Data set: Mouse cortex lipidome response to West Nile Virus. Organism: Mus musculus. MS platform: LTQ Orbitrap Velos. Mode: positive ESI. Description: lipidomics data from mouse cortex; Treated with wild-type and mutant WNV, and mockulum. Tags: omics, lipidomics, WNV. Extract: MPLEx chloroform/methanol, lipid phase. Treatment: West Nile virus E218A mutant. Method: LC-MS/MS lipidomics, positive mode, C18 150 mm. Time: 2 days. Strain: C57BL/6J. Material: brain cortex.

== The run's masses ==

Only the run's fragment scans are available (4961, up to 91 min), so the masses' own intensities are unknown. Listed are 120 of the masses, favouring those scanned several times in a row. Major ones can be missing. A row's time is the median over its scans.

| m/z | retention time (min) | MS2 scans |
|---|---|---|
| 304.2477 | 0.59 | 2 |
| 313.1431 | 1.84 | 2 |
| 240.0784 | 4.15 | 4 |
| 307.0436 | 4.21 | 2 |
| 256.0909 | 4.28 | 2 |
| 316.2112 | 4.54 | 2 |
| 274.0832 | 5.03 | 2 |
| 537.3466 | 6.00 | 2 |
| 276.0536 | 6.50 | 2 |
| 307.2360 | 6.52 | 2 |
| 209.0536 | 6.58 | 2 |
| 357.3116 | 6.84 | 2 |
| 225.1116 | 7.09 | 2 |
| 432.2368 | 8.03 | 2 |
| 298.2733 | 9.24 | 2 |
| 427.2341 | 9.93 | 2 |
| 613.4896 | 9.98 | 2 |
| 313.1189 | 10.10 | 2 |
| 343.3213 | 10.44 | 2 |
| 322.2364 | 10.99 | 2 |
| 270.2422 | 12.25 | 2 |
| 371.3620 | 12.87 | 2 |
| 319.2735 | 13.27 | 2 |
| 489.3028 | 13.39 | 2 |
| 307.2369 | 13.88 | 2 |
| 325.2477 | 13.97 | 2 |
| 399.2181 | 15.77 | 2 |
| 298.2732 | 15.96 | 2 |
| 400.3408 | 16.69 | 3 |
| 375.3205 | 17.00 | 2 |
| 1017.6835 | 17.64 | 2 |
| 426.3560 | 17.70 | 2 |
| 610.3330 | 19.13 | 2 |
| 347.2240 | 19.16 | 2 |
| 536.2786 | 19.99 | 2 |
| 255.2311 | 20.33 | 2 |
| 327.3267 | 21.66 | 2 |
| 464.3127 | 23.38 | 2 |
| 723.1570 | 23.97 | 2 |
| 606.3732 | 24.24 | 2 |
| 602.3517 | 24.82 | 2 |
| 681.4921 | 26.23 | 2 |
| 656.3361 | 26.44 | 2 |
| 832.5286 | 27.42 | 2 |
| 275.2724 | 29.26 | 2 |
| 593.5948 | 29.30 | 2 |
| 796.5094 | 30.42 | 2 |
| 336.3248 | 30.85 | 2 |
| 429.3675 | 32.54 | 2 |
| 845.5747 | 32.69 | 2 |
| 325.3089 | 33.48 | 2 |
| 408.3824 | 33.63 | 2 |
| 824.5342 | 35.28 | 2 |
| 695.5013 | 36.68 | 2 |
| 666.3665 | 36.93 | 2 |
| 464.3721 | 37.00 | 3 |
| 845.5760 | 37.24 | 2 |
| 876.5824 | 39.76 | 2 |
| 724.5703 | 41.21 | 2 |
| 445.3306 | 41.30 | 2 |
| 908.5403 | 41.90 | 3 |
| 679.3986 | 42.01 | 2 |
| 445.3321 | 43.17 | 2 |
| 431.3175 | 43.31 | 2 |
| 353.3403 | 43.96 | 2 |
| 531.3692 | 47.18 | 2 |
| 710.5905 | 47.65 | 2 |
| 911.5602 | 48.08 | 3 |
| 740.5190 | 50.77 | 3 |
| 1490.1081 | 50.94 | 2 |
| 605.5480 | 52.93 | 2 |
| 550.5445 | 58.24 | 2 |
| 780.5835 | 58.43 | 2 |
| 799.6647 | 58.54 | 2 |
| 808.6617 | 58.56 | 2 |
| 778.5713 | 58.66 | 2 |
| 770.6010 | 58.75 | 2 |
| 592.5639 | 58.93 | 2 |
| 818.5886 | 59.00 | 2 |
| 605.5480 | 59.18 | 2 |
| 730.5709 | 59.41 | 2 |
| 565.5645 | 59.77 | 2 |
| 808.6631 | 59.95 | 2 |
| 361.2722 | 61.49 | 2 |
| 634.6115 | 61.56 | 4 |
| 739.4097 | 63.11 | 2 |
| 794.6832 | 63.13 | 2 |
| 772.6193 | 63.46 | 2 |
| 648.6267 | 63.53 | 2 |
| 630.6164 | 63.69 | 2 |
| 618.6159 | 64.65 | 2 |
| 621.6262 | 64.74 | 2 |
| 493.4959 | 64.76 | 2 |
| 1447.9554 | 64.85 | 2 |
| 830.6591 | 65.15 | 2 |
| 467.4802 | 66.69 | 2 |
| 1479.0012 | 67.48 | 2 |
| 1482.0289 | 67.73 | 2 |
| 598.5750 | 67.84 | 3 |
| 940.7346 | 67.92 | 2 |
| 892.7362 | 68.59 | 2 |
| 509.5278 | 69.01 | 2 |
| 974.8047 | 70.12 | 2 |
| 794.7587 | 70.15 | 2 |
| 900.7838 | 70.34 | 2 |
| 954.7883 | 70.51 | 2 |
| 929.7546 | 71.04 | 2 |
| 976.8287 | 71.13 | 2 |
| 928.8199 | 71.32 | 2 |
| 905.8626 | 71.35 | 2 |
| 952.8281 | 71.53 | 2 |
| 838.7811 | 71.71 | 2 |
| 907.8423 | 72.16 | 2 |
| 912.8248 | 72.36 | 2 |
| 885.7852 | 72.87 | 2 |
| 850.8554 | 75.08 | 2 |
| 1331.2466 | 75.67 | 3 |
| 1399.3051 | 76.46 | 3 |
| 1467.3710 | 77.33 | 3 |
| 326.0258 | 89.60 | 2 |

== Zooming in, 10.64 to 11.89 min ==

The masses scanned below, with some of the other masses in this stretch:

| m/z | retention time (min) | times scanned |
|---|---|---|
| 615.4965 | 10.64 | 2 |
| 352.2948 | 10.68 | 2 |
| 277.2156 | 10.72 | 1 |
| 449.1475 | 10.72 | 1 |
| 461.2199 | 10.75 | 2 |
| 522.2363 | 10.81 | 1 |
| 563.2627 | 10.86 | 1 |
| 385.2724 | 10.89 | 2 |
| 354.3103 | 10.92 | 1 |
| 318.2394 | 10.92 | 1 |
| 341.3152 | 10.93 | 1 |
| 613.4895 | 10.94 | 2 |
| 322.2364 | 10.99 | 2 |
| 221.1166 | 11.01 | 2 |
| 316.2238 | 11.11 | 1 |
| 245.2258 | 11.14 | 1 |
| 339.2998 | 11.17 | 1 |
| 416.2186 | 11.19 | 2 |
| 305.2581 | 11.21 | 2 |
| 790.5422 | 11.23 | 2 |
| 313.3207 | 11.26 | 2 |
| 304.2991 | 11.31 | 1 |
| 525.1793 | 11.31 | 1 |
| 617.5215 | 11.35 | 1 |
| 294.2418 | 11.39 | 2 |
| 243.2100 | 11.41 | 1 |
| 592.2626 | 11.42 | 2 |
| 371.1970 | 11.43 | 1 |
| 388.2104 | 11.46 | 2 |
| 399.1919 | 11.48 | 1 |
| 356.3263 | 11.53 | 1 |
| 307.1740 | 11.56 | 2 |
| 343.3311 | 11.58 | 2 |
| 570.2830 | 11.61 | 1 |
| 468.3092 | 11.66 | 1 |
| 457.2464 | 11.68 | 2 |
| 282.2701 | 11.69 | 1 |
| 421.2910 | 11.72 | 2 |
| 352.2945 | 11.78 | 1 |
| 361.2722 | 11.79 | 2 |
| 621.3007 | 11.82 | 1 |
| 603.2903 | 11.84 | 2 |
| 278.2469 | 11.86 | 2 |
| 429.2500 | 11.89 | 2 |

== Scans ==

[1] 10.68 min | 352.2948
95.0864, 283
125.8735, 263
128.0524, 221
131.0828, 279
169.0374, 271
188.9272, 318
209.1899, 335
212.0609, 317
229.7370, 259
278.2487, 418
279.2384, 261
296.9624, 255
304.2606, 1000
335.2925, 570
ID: Tentative composition C20H38N3O2+. A better scan would help confirm this.

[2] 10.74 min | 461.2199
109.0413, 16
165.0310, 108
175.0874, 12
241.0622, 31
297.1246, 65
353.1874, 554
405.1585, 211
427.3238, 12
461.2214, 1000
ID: Precursor loses C4H8 to 405.1585. Formula candidates: C22H39O6P2+, score 0.41.

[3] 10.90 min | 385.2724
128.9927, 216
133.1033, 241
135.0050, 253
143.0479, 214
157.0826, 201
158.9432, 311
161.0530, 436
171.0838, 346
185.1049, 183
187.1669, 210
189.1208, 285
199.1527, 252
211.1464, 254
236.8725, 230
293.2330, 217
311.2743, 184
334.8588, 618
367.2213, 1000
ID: Tentative composition C25H37O3+. Some main peaks are unassigned, so the spectrum may be mixed.

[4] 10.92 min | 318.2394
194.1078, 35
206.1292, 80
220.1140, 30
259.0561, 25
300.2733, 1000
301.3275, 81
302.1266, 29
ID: The ion is C18H33NNaO2+. This ion alone may not settle the call.

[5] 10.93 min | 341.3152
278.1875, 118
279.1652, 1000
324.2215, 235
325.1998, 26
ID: Tentative composition C20H41N2O2+. Some main peaks are unassigned, so the spectrum may be mixed.

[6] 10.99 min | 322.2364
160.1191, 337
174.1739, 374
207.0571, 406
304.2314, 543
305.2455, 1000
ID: Tentative composition C19H32NO3+.

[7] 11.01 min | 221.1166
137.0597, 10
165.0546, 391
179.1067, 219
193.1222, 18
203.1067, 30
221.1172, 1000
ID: The ion is C13H17O3+. (p = 1.00).
Assigned peaks: 165.0546 C9H9O3+; 179.1067 C11H15O2+; 193.1222 C12H17O2+; 203.1067 C13H15O2+; 221.1172 C13H17O3+ precursor

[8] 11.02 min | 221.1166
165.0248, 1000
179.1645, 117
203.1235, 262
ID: The ion is C13H17O3+. A better scan would help confirm this. Some main peaks are unassigned, so the spectrum may be mixed.

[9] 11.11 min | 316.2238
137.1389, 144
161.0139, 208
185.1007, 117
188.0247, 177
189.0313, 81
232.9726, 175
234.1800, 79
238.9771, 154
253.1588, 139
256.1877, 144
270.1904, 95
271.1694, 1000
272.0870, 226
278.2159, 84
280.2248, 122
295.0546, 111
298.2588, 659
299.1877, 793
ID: The ion is C18H31NNaO2+. This ion alone may not settle the call.

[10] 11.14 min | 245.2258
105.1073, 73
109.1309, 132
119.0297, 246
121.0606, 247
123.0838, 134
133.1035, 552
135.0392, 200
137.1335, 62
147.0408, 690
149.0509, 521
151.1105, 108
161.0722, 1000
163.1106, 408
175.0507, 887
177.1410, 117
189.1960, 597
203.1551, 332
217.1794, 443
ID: The ion is C18H29+. A better scan would help confirm this. Some main peaks are unassigned, so the spectrum may be mixed.

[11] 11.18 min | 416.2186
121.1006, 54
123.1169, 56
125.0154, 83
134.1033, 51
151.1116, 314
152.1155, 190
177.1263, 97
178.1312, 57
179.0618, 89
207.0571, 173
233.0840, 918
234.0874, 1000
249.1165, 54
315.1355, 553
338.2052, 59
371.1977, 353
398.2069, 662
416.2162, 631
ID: Precursor loses CH3NO to 371.1977. Fragments with one fitting formula: 151.1116 C10H15O+, 123.1169 C9H15+, 121.1006 C9H13+.

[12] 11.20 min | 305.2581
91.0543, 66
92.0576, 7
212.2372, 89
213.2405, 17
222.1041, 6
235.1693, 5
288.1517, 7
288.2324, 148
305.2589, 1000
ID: The ion is C19H33N2O+. A better scan would help confirm this. (p = 0.92).
Assigned peaks: 91.0543 C7H7+; 212.2372 C14H30N+; 288.2324 C19H30NO+; 305.2589 C19H33N2O+ precursor

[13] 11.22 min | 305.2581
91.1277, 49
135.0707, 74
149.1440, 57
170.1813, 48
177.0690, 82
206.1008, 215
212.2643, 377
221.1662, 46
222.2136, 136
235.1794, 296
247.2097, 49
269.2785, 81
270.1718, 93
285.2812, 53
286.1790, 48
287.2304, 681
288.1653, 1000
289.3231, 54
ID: The ion is C19H33N2O+. A better scan would help confirm this.

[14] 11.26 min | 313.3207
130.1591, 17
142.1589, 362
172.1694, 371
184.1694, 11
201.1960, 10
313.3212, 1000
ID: C19H41N2O+; most likely C19H40N2O as [M+H]+. No structure assigned. (p = 1.00). Likely class: Carboxylic acids and derivatives.
Chance of each structure for C19H40N2O [M+H]+: CCCCCCCCNCCC(=O)NCCCCCCCC (in silico), p=10%; other, p=90%
Assigned peaks: 130.1591 C8H20N+; 142.1589 C9H20N+; 172.1694 C10H22NO+; 313.3212 C19H41N2O+ precursor

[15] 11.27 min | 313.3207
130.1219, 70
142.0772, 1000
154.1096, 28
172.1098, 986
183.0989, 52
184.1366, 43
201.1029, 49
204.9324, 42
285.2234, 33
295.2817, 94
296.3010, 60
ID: The ion is C19H41N2O+. A better scan would help confirm this.

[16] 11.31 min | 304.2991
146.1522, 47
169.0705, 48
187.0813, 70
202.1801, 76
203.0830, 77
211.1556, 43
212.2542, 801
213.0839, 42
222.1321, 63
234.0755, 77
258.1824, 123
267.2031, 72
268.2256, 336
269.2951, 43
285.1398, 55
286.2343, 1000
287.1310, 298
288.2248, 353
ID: The ion is C21H38N+. A better scan would help confirm this. Some main peaks are unassigned, so the spectrum may be mixed.

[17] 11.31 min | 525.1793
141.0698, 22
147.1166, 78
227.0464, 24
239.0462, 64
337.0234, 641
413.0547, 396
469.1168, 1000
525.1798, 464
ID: Tentative composition C25H35O8P2+. (p = 0.67).
Chance of each structure for C25H34O8P2 [M+H]+: CC(C)(C)c1ccc(OP2(=O)OCC3(COP(=O)(Oc4ccccc4)OC3)CO2)c(C(C)(C)C)c1 (in silico), p=13%; other, p=87%
Assigned peaks: 147.1166 C11H15+; 239.0462 C11H12O4P+; 337.0234 C11H15O8P2+; 413.0547 C17H19O8P2+; 469.1168 C21H27O8P2+; 525.1798 C25H35O8P2+ precursor

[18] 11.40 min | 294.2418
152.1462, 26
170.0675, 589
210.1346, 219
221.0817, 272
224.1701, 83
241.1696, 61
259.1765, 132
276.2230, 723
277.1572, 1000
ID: The ion is C18H32NO2+. A better scan would help confirm this. Some main peaks are unassigned, so the spectrum may be mixed.

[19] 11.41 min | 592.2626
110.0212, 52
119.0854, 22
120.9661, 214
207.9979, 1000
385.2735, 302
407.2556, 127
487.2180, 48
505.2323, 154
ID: Probably LPS 22:6, C28H44NO9P, as [M+Na]+. (p = 0.79).
Assigned peaks: 110.0212 C3H5NNaO2+; 207.9979 C3H8NNaO6P+; 385.2735 C25H37O3+; 505.2323 C25H39NaO7P+

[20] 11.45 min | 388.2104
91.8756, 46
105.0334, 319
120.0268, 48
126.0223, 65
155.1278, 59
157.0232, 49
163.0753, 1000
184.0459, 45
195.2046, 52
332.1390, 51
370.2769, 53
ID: The ion is C22H30NO5+. A better scan would help confirm this. (p = 0.98).
Assigned peaks: 105.0334 C7H5O+; 163.0753 C10H11O2+

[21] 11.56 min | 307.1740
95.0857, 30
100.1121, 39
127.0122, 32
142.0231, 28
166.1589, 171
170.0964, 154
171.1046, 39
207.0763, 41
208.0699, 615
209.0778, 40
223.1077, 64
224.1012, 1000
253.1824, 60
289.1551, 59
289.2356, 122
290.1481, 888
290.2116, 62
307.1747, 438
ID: Precursor loses NH3 to 290.1481. Formula candidates: C13H24N4NaO3+, score 0.25.

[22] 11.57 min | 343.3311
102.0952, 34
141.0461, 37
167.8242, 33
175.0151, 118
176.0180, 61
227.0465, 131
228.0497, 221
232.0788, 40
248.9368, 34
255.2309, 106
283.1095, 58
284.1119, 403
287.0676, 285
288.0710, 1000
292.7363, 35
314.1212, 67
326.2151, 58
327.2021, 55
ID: Tentative composition C20H43N2O2+. A better scan would help confirm this. Some main peaks are unassigned, so the spectrum may be mixed.

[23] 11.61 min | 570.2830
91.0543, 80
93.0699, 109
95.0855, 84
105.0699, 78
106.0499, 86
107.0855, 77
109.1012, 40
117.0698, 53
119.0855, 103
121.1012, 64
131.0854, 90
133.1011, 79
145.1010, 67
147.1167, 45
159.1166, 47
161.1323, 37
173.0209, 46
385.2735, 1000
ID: [M+H]+ of LPS 22:6, C28H44NO9P; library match, given at the level the spectrum supports.
Assigned peaks: 91.0543 C7H7+; 93.0699 C7H9+; 95.0855 C7H11+; 105.0699 C8H9+; 106.0499 C3H8NO3+; 107.0855 C8H11+; 109.1012 C8H13+; 117.0698 C9H9+; 119.0855 C9H11+; 121.1012 C9H13+; 131.0854 C10H11+; 133.1011 C10H13+; 145.1010 C11H13+; 147.1167 C11H15+; 159.1166 C12H15+; 161.1323 C12H17+; 173.0209 C3H10O6P+; 385.2735 C25H37O3+

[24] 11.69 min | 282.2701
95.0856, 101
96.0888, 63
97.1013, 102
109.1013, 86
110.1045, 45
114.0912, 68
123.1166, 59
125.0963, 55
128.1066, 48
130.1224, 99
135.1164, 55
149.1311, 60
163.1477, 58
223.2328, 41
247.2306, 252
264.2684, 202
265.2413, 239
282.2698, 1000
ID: Unassigned.

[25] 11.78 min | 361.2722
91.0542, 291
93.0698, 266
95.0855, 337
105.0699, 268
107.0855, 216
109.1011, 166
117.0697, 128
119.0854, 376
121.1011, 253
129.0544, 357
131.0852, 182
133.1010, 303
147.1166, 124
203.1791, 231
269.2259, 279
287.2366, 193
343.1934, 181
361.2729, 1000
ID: The ion is C23H37O3+. (p = 1.00).
Assigned peaks: 91.0542 C7H7+; 93.0698 C7H9+; 95.0855 C7H11+; 105.0699 C8H9+; 107.0855 C8H11+; 109.1011 C8H13+; 117.0697 C9H9+; 119.0854 C9H11+; 121.1011 C9H13+; 129.0544 C6H9O3+; 131.0852 C10H11+; 133.1010 C10H13+; 147.1166 C11H15+; 203.1791 C15H23+; 269.2259 C20H29+; 287.2366 C20H31O+; 361.2729 C23H37O3+ precursor

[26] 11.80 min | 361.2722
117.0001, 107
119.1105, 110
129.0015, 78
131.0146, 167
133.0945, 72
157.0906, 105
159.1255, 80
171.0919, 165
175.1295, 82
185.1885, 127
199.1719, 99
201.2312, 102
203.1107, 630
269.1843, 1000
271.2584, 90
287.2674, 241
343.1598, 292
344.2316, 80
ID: Tentative composition C23H37O3+. Some main peaks are unassigned, so the spectrum may be mixed.

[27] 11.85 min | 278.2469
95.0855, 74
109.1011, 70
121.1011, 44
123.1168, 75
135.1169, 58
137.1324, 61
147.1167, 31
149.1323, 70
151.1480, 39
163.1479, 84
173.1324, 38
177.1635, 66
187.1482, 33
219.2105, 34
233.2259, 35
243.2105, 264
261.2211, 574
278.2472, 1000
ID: The ion is C18H32NO+. (p = 0.98).
Assigned peaks: 95.0855 C7H11+; 109.1011 C8H13+; 121.1011 C9H13+; 123.1168 C9H15+; 135.1169 C10H15+; 137.1324 C10H17+; 147.1167 C11H15+; 149.1323 C11H17+; 151.1480 C11H19+; 163.1479 C12H19+; 177.1635 C13H21+; 219.2105 C16H27+; 233.2259 C17H29+; 243.2105 C18H27+; 261.2211 C18H29O+; 278.2472 C18H32NO+ precursor

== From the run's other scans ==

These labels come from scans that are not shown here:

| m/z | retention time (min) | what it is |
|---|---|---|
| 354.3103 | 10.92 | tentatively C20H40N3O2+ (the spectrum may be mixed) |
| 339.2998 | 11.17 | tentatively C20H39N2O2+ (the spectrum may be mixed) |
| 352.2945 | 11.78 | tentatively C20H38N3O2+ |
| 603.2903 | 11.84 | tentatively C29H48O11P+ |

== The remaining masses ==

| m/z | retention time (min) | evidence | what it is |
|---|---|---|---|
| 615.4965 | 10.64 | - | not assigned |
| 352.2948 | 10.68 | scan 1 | tentatively C20H38N3O2+ |
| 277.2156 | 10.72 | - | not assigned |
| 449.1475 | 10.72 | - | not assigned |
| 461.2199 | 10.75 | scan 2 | not assigned |
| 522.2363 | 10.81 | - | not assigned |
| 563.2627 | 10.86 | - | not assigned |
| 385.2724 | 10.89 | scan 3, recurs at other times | tentatively C25H37O3+ (the spectrum may be mixed) (perhaps background, or a peak's tail) |
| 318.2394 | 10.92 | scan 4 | probably C18H33NNaO2+ |
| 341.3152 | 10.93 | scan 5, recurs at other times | tentatively C20H41N2O2+ (the spectrum may be mixed) (perhaps background, or a peak's tail) |
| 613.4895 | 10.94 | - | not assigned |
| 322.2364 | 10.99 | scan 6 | tentatively C19H32NO3+ |
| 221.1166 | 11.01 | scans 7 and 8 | C13H17O3+ |
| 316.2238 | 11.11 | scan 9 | probably C18H31NNaO2+ |
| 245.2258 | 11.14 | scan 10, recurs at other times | probably C18H29+ (the spectrum may be mixed) (perhaps background, or a peak's tail) |
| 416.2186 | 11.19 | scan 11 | not assigned |
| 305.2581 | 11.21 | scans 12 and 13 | probably C19H33N2O+ |
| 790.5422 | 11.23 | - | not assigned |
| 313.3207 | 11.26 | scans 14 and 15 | probably C19H40N2O [M+H]+ |
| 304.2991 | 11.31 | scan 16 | probably C21H38N+ (the spectrum may be mixed) |
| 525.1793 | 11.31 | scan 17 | tentatively C25H35O8P2+ |
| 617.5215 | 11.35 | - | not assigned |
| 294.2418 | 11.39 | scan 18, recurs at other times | probably C18H32NO2+ (the spectrum may be mixed) (perhaps background, or a peak's tail) |
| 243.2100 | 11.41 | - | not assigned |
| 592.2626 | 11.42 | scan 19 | likely LPS 22:6, C28H44NO9P [M+Na]+ |
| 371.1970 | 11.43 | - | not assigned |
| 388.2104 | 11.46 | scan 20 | probably C22H30NO5+ |
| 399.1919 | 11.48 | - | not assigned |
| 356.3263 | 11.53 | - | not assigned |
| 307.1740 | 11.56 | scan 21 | not assigned |
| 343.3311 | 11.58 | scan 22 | tentatively C20H43N2O2+ (the spectrum may be mixed) |
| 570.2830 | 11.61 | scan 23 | putatively LPS 22:6, C28H44NO9P [M+H]+ |
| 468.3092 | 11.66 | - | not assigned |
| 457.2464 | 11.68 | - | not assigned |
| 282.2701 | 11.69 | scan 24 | not assigned |
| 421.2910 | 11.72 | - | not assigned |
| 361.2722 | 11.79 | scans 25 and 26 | C23H37O3+ |
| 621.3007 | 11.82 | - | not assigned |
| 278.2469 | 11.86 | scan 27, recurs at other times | C18H32NO+ (perhaps background, or a peak's tail) |
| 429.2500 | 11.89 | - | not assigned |